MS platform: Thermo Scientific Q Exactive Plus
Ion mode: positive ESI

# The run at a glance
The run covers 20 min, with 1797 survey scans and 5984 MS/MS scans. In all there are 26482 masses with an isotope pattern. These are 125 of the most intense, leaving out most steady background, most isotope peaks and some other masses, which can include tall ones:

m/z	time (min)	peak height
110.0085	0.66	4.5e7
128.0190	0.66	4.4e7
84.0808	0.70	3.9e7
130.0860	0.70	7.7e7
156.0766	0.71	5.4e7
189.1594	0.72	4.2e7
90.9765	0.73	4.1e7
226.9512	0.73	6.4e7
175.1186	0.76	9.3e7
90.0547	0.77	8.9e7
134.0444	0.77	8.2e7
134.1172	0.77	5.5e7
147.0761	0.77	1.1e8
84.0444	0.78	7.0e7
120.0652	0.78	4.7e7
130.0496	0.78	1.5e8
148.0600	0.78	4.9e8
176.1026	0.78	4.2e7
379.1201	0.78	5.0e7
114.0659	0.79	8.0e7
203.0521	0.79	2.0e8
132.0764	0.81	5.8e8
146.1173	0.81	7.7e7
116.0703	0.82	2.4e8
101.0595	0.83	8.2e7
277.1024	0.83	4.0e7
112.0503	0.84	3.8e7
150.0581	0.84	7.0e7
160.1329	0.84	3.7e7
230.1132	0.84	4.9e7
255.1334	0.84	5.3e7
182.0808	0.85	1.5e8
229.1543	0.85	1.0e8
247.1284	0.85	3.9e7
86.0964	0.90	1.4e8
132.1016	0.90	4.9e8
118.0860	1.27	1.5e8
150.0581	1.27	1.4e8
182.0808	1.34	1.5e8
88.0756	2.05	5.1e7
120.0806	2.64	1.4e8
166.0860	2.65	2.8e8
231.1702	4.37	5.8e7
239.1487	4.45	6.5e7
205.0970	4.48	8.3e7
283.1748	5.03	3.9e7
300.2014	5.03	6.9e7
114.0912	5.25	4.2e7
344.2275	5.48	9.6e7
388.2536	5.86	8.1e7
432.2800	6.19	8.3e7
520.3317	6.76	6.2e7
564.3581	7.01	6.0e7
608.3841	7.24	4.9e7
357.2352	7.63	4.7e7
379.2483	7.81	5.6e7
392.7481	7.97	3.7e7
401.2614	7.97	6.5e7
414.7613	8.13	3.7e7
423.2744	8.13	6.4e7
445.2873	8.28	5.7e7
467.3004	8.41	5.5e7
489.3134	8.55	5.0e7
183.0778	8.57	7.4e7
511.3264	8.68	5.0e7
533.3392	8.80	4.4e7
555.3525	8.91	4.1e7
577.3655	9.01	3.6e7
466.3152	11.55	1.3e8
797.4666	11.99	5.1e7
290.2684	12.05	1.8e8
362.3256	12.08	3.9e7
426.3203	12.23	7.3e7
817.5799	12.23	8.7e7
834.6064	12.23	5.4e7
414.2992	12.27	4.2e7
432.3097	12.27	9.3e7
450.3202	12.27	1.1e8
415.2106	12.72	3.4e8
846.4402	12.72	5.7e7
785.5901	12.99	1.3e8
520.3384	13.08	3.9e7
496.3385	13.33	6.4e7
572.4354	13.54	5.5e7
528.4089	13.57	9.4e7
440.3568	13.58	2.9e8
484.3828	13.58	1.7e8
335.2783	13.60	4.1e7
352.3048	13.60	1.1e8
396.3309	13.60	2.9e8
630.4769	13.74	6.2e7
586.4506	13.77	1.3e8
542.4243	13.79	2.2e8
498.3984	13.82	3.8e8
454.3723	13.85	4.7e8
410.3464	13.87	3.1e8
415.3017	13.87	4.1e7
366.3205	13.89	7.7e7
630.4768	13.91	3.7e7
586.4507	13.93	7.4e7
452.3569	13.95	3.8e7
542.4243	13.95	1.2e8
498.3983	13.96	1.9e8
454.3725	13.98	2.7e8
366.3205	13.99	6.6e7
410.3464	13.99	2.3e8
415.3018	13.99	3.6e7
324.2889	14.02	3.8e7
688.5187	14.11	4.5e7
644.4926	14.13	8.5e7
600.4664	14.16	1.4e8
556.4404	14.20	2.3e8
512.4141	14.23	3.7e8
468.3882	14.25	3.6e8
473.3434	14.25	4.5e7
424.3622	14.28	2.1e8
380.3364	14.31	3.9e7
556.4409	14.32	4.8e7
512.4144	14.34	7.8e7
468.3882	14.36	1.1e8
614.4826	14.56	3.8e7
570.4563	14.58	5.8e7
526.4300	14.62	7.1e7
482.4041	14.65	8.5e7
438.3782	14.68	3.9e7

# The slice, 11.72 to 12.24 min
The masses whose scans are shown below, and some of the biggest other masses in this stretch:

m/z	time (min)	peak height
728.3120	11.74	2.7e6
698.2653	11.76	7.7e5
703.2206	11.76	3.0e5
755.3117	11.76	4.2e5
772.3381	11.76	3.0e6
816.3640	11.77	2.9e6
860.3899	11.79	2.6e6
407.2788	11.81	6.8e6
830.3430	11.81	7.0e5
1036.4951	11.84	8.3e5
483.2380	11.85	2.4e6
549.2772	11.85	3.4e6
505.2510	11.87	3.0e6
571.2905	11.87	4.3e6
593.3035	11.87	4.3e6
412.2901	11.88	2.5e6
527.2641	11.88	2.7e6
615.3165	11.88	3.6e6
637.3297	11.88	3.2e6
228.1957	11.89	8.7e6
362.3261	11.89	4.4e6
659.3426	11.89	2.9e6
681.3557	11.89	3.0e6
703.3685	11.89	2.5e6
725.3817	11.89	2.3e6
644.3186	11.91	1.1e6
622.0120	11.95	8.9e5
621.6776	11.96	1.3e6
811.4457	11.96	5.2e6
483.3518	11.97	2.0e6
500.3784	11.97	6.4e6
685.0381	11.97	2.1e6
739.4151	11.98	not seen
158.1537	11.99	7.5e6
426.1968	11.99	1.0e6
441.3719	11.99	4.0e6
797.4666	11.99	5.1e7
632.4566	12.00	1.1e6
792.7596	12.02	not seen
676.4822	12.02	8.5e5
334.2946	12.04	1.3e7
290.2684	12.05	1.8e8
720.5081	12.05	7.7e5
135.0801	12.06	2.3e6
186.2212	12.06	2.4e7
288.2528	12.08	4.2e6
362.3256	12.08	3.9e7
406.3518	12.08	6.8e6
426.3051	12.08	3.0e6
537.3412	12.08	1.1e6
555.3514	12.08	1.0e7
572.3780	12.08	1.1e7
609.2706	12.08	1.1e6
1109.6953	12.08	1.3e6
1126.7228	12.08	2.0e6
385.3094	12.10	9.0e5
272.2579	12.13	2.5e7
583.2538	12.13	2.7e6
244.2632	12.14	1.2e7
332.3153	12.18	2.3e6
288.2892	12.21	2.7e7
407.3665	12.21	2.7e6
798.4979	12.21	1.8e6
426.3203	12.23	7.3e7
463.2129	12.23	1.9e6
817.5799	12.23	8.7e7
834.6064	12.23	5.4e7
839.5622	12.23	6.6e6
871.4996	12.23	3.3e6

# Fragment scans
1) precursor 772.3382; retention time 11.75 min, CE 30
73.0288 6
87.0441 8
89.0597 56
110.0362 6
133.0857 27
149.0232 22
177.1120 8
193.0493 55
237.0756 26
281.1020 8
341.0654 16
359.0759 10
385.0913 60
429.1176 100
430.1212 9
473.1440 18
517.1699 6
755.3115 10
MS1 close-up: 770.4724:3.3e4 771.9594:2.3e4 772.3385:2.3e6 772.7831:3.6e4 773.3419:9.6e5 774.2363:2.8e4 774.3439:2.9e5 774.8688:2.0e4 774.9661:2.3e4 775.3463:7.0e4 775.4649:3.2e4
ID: Ion C36H54NO17+, likely [M+NH4]+ of C36H50O17; structure open.
Assigned peaks:
755.3115: C36H51O17+ (NH3 lost)
385.0913: C20H17O8+
359.0759: C18H15O8+
341.0654: C18H13O7+
281.1020: C14H17O6+
237.0756: C12H13O5+
193.0493: C10H9O4+
177.1120: C8H17O4+
149.0232: C8H5O3+
89.0597: C4H9O2+
87.0441: C4H7O2+
73.0288: C3H5O2+

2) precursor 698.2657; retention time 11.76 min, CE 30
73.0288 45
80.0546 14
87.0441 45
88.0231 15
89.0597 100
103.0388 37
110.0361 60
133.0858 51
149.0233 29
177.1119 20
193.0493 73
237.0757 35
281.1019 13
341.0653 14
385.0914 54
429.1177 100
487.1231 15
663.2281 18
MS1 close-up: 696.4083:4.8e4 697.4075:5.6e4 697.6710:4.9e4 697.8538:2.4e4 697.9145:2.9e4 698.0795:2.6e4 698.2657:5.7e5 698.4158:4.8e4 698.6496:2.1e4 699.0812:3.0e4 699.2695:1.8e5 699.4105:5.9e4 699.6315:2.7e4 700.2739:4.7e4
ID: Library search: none. Formula candidates: C32H44NO16+ 0.78. If right, neutral C32H40O16, [M+NH4]+. Assuming C32H44NO16+: fragments: 663.2281 C32H39O15+, 429.1177 C22H21O9+, 385.0914 C20H17O8+, 341.0653 C18H13O7+, 281.1019 C14H17O6+, 237.0757 C12H13O5+, 193.0493 C10H9O4+, 177.1119 C8H17O4+, 149.0233 C8H5O3+, 103.0388 C4H7O3+, 89.0597 C4H9O2+, 87.0441 C4H7O2+, 73.0288 C3H5O2+. Mass differences fit H2O + NH3 to 663.2281.

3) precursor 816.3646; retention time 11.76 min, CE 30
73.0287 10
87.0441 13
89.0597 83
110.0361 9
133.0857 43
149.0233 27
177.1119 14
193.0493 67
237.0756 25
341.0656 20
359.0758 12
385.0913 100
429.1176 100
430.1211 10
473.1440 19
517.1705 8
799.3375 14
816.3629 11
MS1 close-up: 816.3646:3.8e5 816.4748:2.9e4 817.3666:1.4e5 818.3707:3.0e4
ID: Ion C38H58NO18+, likely [M+NH4]+ of C38H54O18; structure open.
Assigned peaks:
816.3629: precursor
799.3375: C38H55O18+ (NH3 lost)
429.1176: C22H21O9+
385.0913: C20H17O8+
359.0758: C18H15O8+
341.0656: C18H13O7+
237.0756: C12H13O5+
193.0493: C10H9O4+
177.1119: C8H17O4+
149.0233: C8H5O3+
89.0597: C4H9O2+
87.0441: C4H7O2+
73.0287: C3H5O2+

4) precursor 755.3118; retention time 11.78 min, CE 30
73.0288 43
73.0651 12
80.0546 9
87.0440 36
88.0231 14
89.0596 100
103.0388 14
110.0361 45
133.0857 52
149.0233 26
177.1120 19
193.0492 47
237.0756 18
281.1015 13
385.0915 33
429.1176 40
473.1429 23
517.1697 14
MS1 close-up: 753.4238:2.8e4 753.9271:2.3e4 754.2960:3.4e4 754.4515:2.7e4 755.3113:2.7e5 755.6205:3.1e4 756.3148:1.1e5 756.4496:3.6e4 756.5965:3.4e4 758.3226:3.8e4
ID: Comes out with scan 1, and the two masses fit one molecule, C36H50O17, as [M+NH4]+ there and [M+H]+ here. That would make the ion C36H51O17+.
Assigned peaks:
517.1697: C26H29O11+
473.1429: C24H25O10+
429.1176: C22H21O9+
385.0915: C20H17O8+
281.1015: C14H17O6+
237.0756: C12H13O5+
193.0492: C10H9O4+
177.1120: C8H17O4+
149.0233: C8H5O3+
110.0361: C6H6O2+•
103.0388: C4H7O3+
89.0596: C4H9O2+
87.0440: C4H7O2+
73.0651: C4H9O+
73.0288: C3H5O2+

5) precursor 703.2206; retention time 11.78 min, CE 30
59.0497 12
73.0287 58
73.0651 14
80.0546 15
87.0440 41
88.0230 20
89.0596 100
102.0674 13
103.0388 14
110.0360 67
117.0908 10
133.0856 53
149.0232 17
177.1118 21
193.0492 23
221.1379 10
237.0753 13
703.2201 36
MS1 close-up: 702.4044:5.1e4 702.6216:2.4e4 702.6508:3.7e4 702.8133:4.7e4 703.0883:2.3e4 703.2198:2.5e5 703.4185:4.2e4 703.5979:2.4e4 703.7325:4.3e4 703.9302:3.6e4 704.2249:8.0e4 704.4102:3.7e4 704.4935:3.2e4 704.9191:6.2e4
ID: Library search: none. Formula candidates: C32H40NaO16+ 0.08. Fragments with one fitting formula: 117.0908 C6H13O2+, 103.0388 C4H7O3+, 89.0596 C4H9O2+, 87.0440 C4H7O2+, 73.0651 C4H9O+, 73.0287 C3H5O2+, 59.0497 C3H7O+. Commonly read as 89.0596 (polyethylene glycol unit), though other structures fit. The spectrum may be mixed.

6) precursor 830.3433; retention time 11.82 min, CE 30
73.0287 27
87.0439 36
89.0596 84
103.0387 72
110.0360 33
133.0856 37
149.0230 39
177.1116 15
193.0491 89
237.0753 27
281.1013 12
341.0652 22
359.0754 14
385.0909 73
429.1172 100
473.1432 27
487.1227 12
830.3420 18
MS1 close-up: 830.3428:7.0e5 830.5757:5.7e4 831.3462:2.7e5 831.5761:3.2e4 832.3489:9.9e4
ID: Best ion formula, uncertain: C38H56NO19+.
Assigned peaks:
830.3420: precursor
473.1432: C24H25O10+
429.1172: C22H21O9+
385.0909: C20H17O8+
359.0754: C18H15O8+
341.0652: C18H13O7+
281.1013: C14H17O6+
237.0753: C12H13O5+
193.0491: C10H9O4+
177.1116: C8H17O4+
149.0230: C8H5O3+
110.0360: C6H6O2+•
103.0387: C4H7O3+
89.0596: C4H9O2+
87.0439: C4H7O2+
73.0287: C3H5O2+

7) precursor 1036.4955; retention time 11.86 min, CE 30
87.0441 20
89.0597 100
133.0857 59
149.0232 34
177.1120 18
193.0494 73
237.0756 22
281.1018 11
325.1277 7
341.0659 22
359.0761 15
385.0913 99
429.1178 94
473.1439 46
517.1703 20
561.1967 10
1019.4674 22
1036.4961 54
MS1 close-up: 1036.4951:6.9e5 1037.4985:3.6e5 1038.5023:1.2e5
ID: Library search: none. No confident formula. Mass differences fit NH3 to 1019.4674. Fragments with one fitting formula: 89.0597 C4H9O2+, 87.0441 C4H7O2+. Commonly read as 89.0597 (polyethylene glycol unit), though other structures fit.

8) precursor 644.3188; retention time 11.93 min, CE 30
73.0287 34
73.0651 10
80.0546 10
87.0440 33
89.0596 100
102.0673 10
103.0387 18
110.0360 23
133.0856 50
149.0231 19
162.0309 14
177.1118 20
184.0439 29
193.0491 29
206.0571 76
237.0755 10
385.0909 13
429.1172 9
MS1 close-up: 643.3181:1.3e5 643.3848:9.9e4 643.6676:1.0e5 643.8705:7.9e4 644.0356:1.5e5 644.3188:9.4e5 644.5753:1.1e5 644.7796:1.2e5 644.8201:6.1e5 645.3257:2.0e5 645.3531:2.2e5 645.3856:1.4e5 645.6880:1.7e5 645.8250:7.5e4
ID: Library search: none. Formula candidates: C31H51NO11P+ 0.20. Fragments with one fitting formula: 103.0387 C4H7O3+, 89.0596 C4H9O2+, 87.0440 C4H7O2+, 73.0651 C4H9O+, 73.0287 C3H5O2+. Commonly read as 89.0596 (polyethylene glycol unit), though other structures fit. The spectrum may be mixed.

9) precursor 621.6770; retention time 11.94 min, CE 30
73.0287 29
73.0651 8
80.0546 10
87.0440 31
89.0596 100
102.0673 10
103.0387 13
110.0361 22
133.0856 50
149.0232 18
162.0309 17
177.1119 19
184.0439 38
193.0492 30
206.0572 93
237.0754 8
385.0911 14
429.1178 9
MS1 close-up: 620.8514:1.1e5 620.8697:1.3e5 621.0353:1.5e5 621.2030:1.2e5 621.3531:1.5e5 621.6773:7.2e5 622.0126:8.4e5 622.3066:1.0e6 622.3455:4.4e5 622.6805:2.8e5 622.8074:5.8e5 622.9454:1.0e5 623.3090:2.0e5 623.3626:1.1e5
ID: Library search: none. No confident formula. Fragments with one fitting formula: 103.0387 C4H7O3+, 89.0596 C4H9O2+, 87.0440 C4H7O2+, 73.0651 C4H9O+, 73.0287 C3H5O2+. Commonly read as 89.0596 (polyethylene glycol unit), though other structures fit. The spectrum may be mixed.

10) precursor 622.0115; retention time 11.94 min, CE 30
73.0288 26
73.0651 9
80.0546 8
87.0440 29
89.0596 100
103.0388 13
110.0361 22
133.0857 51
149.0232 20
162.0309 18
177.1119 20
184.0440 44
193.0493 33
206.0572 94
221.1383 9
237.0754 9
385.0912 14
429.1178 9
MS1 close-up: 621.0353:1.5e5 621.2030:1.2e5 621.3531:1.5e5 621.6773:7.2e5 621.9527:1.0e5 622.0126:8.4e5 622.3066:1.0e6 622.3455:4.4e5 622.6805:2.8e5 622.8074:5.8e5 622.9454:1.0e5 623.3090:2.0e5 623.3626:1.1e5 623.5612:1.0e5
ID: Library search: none. No confident formula. Fragments with one fitting formula: 103.0388 C4H7O3+, 89.0596 C4H9O2+, 87.0440 C4H7O2+, 73.0651 C4H9O+, 73.0288 C3H5O2+. Commonly read as 89.0596 (polyethylene glycol unit), though other structures fit. The spectrum may be mixed.

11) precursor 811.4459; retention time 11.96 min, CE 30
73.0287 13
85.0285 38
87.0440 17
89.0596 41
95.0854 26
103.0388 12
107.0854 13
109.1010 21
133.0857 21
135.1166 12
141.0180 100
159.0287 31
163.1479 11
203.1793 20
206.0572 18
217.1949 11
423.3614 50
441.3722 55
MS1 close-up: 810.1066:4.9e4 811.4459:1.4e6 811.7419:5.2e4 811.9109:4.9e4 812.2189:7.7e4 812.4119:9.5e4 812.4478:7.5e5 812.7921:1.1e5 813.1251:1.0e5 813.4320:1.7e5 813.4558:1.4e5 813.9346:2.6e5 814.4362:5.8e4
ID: Likely CC1(C)CC(O)C2(C)CCC3(C)C(=CCC4C5(C)CCC(OC6OC(C(=O)O)C(O)C(O)C6OC6OC(C(=O)O)C(O)C(O)C6O)C(C)(CO)C5CCC43C)C2C1 or a close isomer (C42H66O15, [M+H]+).
Assigned peaks:
441.3722: C30H49O2+
423.3614: C30H47O+
217.1949: C16H25+
206.0572: C11H10O4+•
203.1793: C15H23+
163.1479: C12H19+
159.0287: C6H7O5+
141.0180: C6H5O4+
135.1166: C10H15+
109.1010: C8H13+
107.0854: C8H11+
103.0388: C4H7O3+
95.0854: C7H11+
89.0596: C4H9O2+
87.0440: C4H7O2+
85.0285: C4H5O2+
73.0287: C3H5O2+

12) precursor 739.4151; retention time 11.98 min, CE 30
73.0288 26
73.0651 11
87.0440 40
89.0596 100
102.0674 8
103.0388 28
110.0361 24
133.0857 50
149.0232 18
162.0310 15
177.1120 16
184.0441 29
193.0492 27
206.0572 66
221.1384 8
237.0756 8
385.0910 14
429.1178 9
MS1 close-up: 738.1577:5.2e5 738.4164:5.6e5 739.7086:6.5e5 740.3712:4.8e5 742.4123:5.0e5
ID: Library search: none. No confident formula. Fragments with one fitting formula: 103.0388 C4H7O3+, 89.0596 C4H9O2+, 87.0440 C4H7O2+, 73.0651 C4H9O+, 73.0288 C3H5O2+. Commonly read as 89.0596 (polyethylene glycol unit), though other structures fit.

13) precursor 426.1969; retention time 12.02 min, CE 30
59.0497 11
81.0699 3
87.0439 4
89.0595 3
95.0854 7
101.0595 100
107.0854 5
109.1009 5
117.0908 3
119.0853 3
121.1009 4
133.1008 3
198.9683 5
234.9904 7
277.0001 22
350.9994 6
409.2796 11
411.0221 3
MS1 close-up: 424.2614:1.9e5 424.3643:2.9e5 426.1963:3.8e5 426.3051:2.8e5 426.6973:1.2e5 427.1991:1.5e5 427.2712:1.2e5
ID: Best ion formula, uncertain: C17H32NO11+. This spectrum alone may not be enough to confirm it. The spectrum may be mixed.
Assigned peaks:
121.1009: C9H13+
109.1009: C8H13+
107.0854: C8H11+
101.0595: C5H9O2+
95.0854: C7H11+
87.0439: C4H7O2+
59.0497: C3H7O+

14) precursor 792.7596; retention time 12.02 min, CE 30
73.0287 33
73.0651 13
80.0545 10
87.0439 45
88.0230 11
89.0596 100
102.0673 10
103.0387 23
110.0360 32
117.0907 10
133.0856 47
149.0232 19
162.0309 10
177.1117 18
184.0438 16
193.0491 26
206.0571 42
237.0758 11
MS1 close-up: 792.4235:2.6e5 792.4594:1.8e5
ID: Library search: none. No confident formula. Fragments with one fitting formula: 117.0907 C6H13O2+, 103.0387 C4H7O3+, 89.0596 C4H9O2+, 87.0439 C4H7O2+, 73.0651 C4H9O+, 73.0287 C3H5O2+. Commonly read as 89.0596 (polyethylene glycol unit), though other structures fit.

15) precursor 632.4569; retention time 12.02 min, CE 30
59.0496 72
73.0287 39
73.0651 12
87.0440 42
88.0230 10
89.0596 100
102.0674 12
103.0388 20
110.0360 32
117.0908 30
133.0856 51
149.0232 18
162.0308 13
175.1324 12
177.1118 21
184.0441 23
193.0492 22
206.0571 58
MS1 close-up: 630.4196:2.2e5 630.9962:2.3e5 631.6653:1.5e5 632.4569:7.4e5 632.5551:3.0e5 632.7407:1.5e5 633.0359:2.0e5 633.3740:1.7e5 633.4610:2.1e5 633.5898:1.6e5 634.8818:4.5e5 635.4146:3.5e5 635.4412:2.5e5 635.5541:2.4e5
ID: Best ion formula, uncertain: C30H66NO12+. This spectrum alone may not be enough to confirm it.
Assigned peaks:
206.0571: C11H10O4+•
193.0492: C10H9O4+
184.0441: C4H10NO7+
177.1118: C8H17O4+
175.1324: C9H19O3+
162.0308: C9H6O3+•
149.0232: C8H5O3+
117.0908: C6H13O2+
110.0360: C6H6O2+•
103.0388: C4H7O3+
89.0596: C4H9O2+
87.0440: C4H7O2+
73.0651: C4H9O+
73.0287: C3H5O2+
59.0496: C3H7O+

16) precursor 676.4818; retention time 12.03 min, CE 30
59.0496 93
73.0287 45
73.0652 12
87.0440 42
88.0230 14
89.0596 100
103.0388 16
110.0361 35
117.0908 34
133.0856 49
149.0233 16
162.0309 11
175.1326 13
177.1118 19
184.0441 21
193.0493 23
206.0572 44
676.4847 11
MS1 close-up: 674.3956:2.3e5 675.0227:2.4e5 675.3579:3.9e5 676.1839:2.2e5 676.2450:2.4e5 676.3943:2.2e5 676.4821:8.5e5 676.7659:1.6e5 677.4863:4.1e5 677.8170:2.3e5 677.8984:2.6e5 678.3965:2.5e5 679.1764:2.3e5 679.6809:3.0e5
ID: Best ion formula, uncertain: C32H70NO13+. This spectrum alone may not be enough to confirm it.
Assigned peaks:
676.4847: precursor
206.0572: C11H10O4+•
193.0493: C10H9O4+
184.0441: C4H10NO7+
177.1118: C8H17O4+
175.1326: C9H19O3+
162.0309: C9H6O3+•
149.0233: C8H5O3+
117.0908: C6H13O2+
110.0361: C6H6O2+•
103.0388: C4H7O3+
89.0596: C4H9O2+
87.0440: C4H7O2+
73.0652: C4H9O+
73.0287: C3H5O2+
59.0496: C3H7O+

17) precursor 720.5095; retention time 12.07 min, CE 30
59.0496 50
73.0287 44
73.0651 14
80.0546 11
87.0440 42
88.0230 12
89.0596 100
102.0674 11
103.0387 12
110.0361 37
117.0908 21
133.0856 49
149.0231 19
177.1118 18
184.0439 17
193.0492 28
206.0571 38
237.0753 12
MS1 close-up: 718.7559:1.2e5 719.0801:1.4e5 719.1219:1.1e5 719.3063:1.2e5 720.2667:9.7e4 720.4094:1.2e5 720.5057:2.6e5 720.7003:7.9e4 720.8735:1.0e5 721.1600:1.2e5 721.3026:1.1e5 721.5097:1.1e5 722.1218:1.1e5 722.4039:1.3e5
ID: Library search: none. No confident formula. Fragments with one fitting formula: 117.0908 C6H13O2+, 103.0387 C4H7O3+, 89.0596 C4H9O2+, 87.0440 C4H7O2+, 73.0651 C4H9O+, 73.0287 C3H5O2+, 59.0496 C3H7O+. Commonly read as 89.0596 (polyethylene glycol unit), though other structures fit. The spectrum may be mixed.

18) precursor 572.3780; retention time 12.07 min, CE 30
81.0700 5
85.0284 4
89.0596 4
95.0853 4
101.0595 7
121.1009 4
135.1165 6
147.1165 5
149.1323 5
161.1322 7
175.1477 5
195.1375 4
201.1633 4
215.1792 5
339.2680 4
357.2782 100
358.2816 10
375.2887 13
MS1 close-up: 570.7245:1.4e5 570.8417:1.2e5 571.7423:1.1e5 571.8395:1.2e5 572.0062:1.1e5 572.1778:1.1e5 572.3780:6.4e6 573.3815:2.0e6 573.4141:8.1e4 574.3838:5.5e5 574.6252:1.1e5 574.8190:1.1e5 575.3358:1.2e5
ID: Ion formula C30H54NO9+; adduct and structure open. Some main peaks are unassigned, so the spectrum may be mixed.

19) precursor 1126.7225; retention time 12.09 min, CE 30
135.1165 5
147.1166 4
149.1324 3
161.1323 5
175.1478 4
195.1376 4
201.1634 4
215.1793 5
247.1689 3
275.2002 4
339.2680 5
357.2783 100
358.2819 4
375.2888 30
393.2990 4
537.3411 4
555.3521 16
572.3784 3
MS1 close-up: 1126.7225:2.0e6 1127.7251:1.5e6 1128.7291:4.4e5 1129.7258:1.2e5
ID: Elutes with scan 18, and the two masses fit one molecule, C30H50O9, as [M+NH4]+ there and [2M+NH4]+ here. [2M+NH4]+ of C30H50O9; a weak lead is CC(CCC(=O)O)C1CCC2C3CCC4CC(OC5OC(CO)C(O)C(O)C5O)CCC4(C)C3CC(O)C12C or something close to it. This ion alone may not settle the call.
Assigned peaks:
393.2990: C24H41O4+
375.2888: C24H39O3+
357.2783: C24H37O2+
339.2680: C24H35O+
215.1793: C16H23+
175.1478: C13H19+
161.1323: C12H17+
135.1165: C10H15+

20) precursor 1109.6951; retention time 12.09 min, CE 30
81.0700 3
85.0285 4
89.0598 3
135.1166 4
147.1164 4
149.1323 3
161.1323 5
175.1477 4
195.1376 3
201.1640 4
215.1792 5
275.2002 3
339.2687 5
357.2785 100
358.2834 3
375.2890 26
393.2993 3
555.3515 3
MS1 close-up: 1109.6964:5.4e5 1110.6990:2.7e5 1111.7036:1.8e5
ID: Elutes with scan 19, and the two masses fit one molecule, C30H50O9, as [2M+NH4]+ there and [2M+H]+ here. [2M+H]+ of C30H50O9; a weak lead is CC(CCC(=O)O)C1CCC2C3CCC4CC(OC5OC(CO)C(O)C(O)C5O)CCC4(C)C3CC(O)C12C or something close to it. Class: Steroids and steroid derivatives. This ion alone may not settle the call.
Assigned peaks:
375.2890: C24H39O3+
357.2785: C24H37O2+
339.2687: C24H35O+
215.1792: C16H23+
175.1477: C13H19+
161.1323: C12H17+

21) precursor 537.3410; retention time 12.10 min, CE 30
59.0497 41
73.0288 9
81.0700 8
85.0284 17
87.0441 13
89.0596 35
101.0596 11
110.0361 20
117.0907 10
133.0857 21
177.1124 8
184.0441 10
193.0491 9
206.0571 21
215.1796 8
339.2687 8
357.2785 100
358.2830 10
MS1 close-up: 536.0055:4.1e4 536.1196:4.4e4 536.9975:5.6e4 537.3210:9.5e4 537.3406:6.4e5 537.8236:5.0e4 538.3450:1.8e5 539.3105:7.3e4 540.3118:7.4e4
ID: Comes out with scan 19, and the two masses fit one molecule, C30H50O9, as [2M+NH4]+ there and [M+H-H2O]+ here. So this ion is probably C30H49O8+.
Assigned peaks:
357.2785: C24H37O2+
339.2687: C24H35O+
215.1796: C16H23+
206.0571: C11H10O4+•
193.0491: C10H9O4+
117.0907: C6H13O2+
110.0361: C6H6O2+•
101.0596: C5H9O2+
87.0441: C4H7O2+
85.0284: C4H5O2+
81.0700: C6H9+
73.0288: C3H5O2+
59.0497: C3H7O+

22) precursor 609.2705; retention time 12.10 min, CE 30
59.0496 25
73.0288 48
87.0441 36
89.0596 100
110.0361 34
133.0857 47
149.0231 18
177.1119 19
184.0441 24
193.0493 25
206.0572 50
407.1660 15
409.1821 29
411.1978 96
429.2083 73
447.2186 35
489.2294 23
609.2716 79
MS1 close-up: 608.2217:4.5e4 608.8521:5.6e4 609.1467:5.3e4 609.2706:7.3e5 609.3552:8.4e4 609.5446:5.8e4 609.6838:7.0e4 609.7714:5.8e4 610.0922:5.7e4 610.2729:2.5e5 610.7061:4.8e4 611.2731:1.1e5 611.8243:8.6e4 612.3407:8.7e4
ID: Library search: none. No confident formula. Mass differences fit C6H10O5 to 447.2186, C6H12O6 to 429.2083. Fragments with one fitting formula: 89.0596 C4H9O2+, 87.0441 C4H7O2+, 73.0288 C3H5O2+, 59.0496 C3H7O+. Commonly read as 89.0596 (polyethylene glycol unit), though other structures fit.

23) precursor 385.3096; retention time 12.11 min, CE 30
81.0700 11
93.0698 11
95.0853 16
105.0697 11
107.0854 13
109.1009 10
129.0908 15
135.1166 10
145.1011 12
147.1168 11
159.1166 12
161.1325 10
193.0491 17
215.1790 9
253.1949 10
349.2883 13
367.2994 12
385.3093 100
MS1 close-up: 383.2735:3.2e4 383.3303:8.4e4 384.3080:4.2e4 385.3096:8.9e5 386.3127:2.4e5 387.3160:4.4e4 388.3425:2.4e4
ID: Ion formula C26H41O2+; adduct and structure open. Class: Steroids and steroid derivatives.
Assigned peaks:
385.3093: precursor
367.2994: C26H39O+ (H2O lost)
349.2883: C26H37+ (2 H2O lost)
253.1949: C19H25+
215.1790: C16H23+
161.1325: C12H17+
159.1166: C12H15+
147.1168: C11H15+
145.1011: C11H13+
135.1166: C10H15+
129.0908: C7H13O2+
109.1009: C8H13+
107.0854: C8H11+
105.0697: C8H9+
95.0853: C7H11+
93.0698: C7H9+
81.0700: C6H9+

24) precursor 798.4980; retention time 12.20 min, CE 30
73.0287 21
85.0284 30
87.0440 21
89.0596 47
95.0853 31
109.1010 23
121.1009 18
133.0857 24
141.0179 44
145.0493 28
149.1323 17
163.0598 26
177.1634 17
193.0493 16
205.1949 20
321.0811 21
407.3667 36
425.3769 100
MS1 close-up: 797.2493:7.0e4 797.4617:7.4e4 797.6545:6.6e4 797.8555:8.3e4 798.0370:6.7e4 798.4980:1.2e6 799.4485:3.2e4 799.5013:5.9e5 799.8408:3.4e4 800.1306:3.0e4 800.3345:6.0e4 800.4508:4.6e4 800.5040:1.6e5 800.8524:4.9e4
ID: Ion C42H72NO13+, likely [M+NH4]+ of C42H68O13; structure open.
Candidates for C42H68O13 [M+NH4]+, with the chance of each:
20% Azukisaponin I, CC1(C)CC(O)C2(C)CCC3(C)C(=CCC4C5(C)CCC(OC6OC(C(=O)O)C(O)C(O)C6OC6OC(CO)C(O)C(O)C6O)C(C)(C)C5CCC43C)C2C1
5% CC1(C)CCC2(C)C(O)CC3(C)C(=CCC4C5(C)CCC(OC6OC(C(=O)O)C(O)C(O)C6OC6OC(CO)C(O)C(O)C6O)C(C)(C)C5CCC43C)C2C1
75% something else
Assigned peaks:
425.3769: C30H49O+
407.3667: C30H47+
321.0811: C12H17O10+
205.1949: C15H25+
193.0493: C10H9O4+
177.1634: C13H21+
163.0598: C6H11O5+
149.1323: C11H17+
145.0493: C6H9O4+
141.0179: C6H5O4+
121.1009: C9H13+
109.1010: C8H13+
95.0853: C7H11+
89.0596: C4H9O2+
87.0440: C4H7O2+
85.0284: C4H5O2+
73.0287: C3H5O2+

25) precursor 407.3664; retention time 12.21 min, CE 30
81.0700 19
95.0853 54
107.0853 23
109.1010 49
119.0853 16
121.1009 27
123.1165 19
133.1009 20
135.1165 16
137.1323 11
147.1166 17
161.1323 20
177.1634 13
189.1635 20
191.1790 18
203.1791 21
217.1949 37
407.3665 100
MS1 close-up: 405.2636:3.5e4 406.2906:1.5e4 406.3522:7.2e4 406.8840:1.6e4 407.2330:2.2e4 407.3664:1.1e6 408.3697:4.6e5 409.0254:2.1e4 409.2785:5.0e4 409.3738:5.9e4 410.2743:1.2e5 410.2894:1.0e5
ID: Elutes with scan 24, whose fragments include this mass, so it may be a piece broken off in the ion source. Going by this scan only: Ion formula C30H47+; adduct and structure open.
Assigned peaks:
407.3665: precursor
217.1949: C16H25+
203.1791: C15H23+
191.1790: C14H23+
189.1635: C14H21+
177.1634: C13H21+
161.1323: C12H17+
147.1166: C11H15+
137.1323: C10H17+
135.1165: C10H15+
123.1165: C9H15+
121.1009: C9H13+
119.0853: C9H11+
109.1010: C8H13+
107.0853: C8H11+
95.0853: C7H11+
81.0700: C6H9+

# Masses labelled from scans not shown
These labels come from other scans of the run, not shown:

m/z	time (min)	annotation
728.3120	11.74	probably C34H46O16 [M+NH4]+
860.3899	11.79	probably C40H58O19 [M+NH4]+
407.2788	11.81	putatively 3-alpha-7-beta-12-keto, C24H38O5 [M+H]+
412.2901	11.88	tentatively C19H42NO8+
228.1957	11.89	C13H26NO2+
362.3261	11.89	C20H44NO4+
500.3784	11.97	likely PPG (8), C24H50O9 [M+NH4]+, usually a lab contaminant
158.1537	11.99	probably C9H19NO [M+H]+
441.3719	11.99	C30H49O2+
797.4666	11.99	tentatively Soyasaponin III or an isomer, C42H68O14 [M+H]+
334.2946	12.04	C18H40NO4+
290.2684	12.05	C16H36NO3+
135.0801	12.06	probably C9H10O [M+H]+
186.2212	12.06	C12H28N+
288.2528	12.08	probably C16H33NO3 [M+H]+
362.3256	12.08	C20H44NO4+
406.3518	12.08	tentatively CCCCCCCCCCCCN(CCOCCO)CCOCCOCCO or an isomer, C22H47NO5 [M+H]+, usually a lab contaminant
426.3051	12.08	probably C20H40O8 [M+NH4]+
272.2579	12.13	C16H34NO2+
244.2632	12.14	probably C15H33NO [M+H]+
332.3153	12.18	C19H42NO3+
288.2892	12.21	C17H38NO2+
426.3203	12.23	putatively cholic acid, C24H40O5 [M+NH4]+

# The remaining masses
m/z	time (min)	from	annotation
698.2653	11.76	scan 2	unlabelled
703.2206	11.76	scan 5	unlabelled
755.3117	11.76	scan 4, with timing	probably [M+H]+ of the molecule that gives 772.3381 (C36H50O17)
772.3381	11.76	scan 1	probably C36H50O17 [M+NH4]+
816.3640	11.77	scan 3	probably C38H54O18 [M+NH4]+
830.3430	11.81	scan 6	tentatively C38H56NO19+
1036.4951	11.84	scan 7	unlabelled
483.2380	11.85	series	likely an ethoxylated polymer, one of a series 44.026 Da apart in neutral mass
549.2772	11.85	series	likely an ethoxylated polymer, one of a series 44.026 Da apart in neutral mass
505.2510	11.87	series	likely an ethoxylated polymer, one of a series 44.026 Da apart in neutral mass
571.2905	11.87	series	likely an ethoxylated polymer, one of a series 44.026 Da apart in neutral mass
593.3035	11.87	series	likely an ethoxylated polymer, one of a series 44.026 Da apart in neutral mass
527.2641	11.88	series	likely an ethoxylated polymer, one of a series 44.026 Da apart in neutral mass
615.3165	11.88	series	likely an ethoxylated polymer, one of a series 44.026 Da apart in neutral mass
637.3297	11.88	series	likely an ethoxylated polymer, one of a series 44.026 Da apart in neutral mass
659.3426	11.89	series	likely an ethoxylated polymer, one of a series 44.026 Da apart in neutral mass
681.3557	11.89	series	likely an ethoxylated polymer, one of a series 44.026 Da apart in neutral mass
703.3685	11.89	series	likely an ethoxylated polymer, one of a series 44.026 Da apart in neutral mass
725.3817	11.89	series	likely an ethoxylated polymer, one of a series 44.026 Da apart in neutral mass
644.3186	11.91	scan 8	unlabelled
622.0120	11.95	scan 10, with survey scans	probably an isotope peak of 621.6776
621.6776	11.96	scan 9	unlabelled
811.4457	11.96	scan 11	likely CC1(C)CC(O)C2(C)CCC3(C)C(=CCC4C5(C)CCC(OC6OC(C(=O)O)C(O)C(O)C6OC6OC(C(=O)O)C(O)C(O)C6O)C(C)(CO)C5CCC43C)C2C1 or an isomer, C42H66O15 [M+H]+
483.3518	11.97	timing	probably [M+H]+ of the molecule that gives 500.3784 (likely PPG (8)), usually a lab contaminant
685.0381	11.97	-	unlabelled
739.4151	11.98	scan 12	unlabelled
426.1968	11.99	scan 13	tentatively C17H32NO11+ (the spectrum may be mixed)
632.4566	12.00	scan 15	tentatively C30H66NO12+
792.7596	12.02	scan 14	unlabelled
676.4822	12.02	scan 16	tentatively C32H70NO13+
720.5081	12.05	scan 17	unlabelled
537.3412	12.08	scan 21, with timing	probably [M+H-H2O]+ of the molecule that gives 1126.7228 (C30H50O9)
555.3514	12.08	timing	probably [M+H]+ of the molecule that gives 1126.7228 (C30H50O9)
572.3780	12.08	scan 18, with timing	probably [M+NH4]+ of the molecule that gives 1126.7228 (C30H50O9)
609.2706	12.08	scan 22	unlabelled
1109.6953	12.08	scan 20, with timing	probably [2M+H]+ of the molecule that gives 1126.7228 (C30H50O9)
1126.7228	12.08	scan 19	tentatively CC(CCC(=O)O)C1CCC2C3CCC4CC(OC5OC(CO)C(O)C(O)C5O)CCC4(C)C3CC(O)C12C or an isomer, C30H50O9 [2M+NH4]+
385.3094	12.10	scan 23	C26H41O2+
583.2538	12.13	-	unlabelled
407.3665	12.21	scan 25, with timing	C30H47+, probably an in-source fragment of the molecule that gives 798.4979 (C42H68O13)
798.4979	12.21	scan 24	probably C42H68O13 [M+NH4]+
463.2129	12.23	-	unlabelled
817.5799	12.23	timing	probably [2M+H]+ of the molecule that gives 426.3203 (putatively cholic acid)
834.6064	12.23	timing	probably [2M+NH4]+ of the molecule that gives 426.3203 (putatively cholic acid)
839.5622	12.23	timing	probably [2M+Na]+ of the molecule that gives 426.3203 (putatively cholic acid)
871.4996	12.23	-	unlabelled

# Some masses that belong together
- At 11.76 min, 2 masses probably come from one molecule, C36H50O17: 772.3381 [M+NH4]+ and 755.3117 [M+H]+.
- At 11.97 min, 2 masses probably come from one molecule, likely PPG (8) (C24H50O9), usually a lab contaminant: 500.3784 [M+NH4]+ and 483.3518 [M+H]+.
- At 12.08 min, 5 masses probably come from one molecule, tentatively CC(CCC(=O)O)C1CCC2C3CCC4CC(OC5OC(CO)C(O)C(O)C5O)CCC4(C)C3CC(O)C12C or an isomer (C30H50O9): 1126.7228 [2M+NH4]+, 555.3514 [M+H]+, 572.3780 [M+NH4]+, 537.3412 [M+H-H2O]+ and 1109.6953 [2M+H]+.
- At 12.21 min, 2 masses probably come from one molecule, C42H68O13: 798.4979 [M+NH4]+ and 407.3665 fragment.
- At 12.23 min, 4 masses probably come from one molecule, putatively cholic acid (C24H40O5): 426.3203 [M+NH4]+, 817.5799 [2M+H]+, 839.5622 [2M+Na]+ and 834.6064 [2M+NH4]+.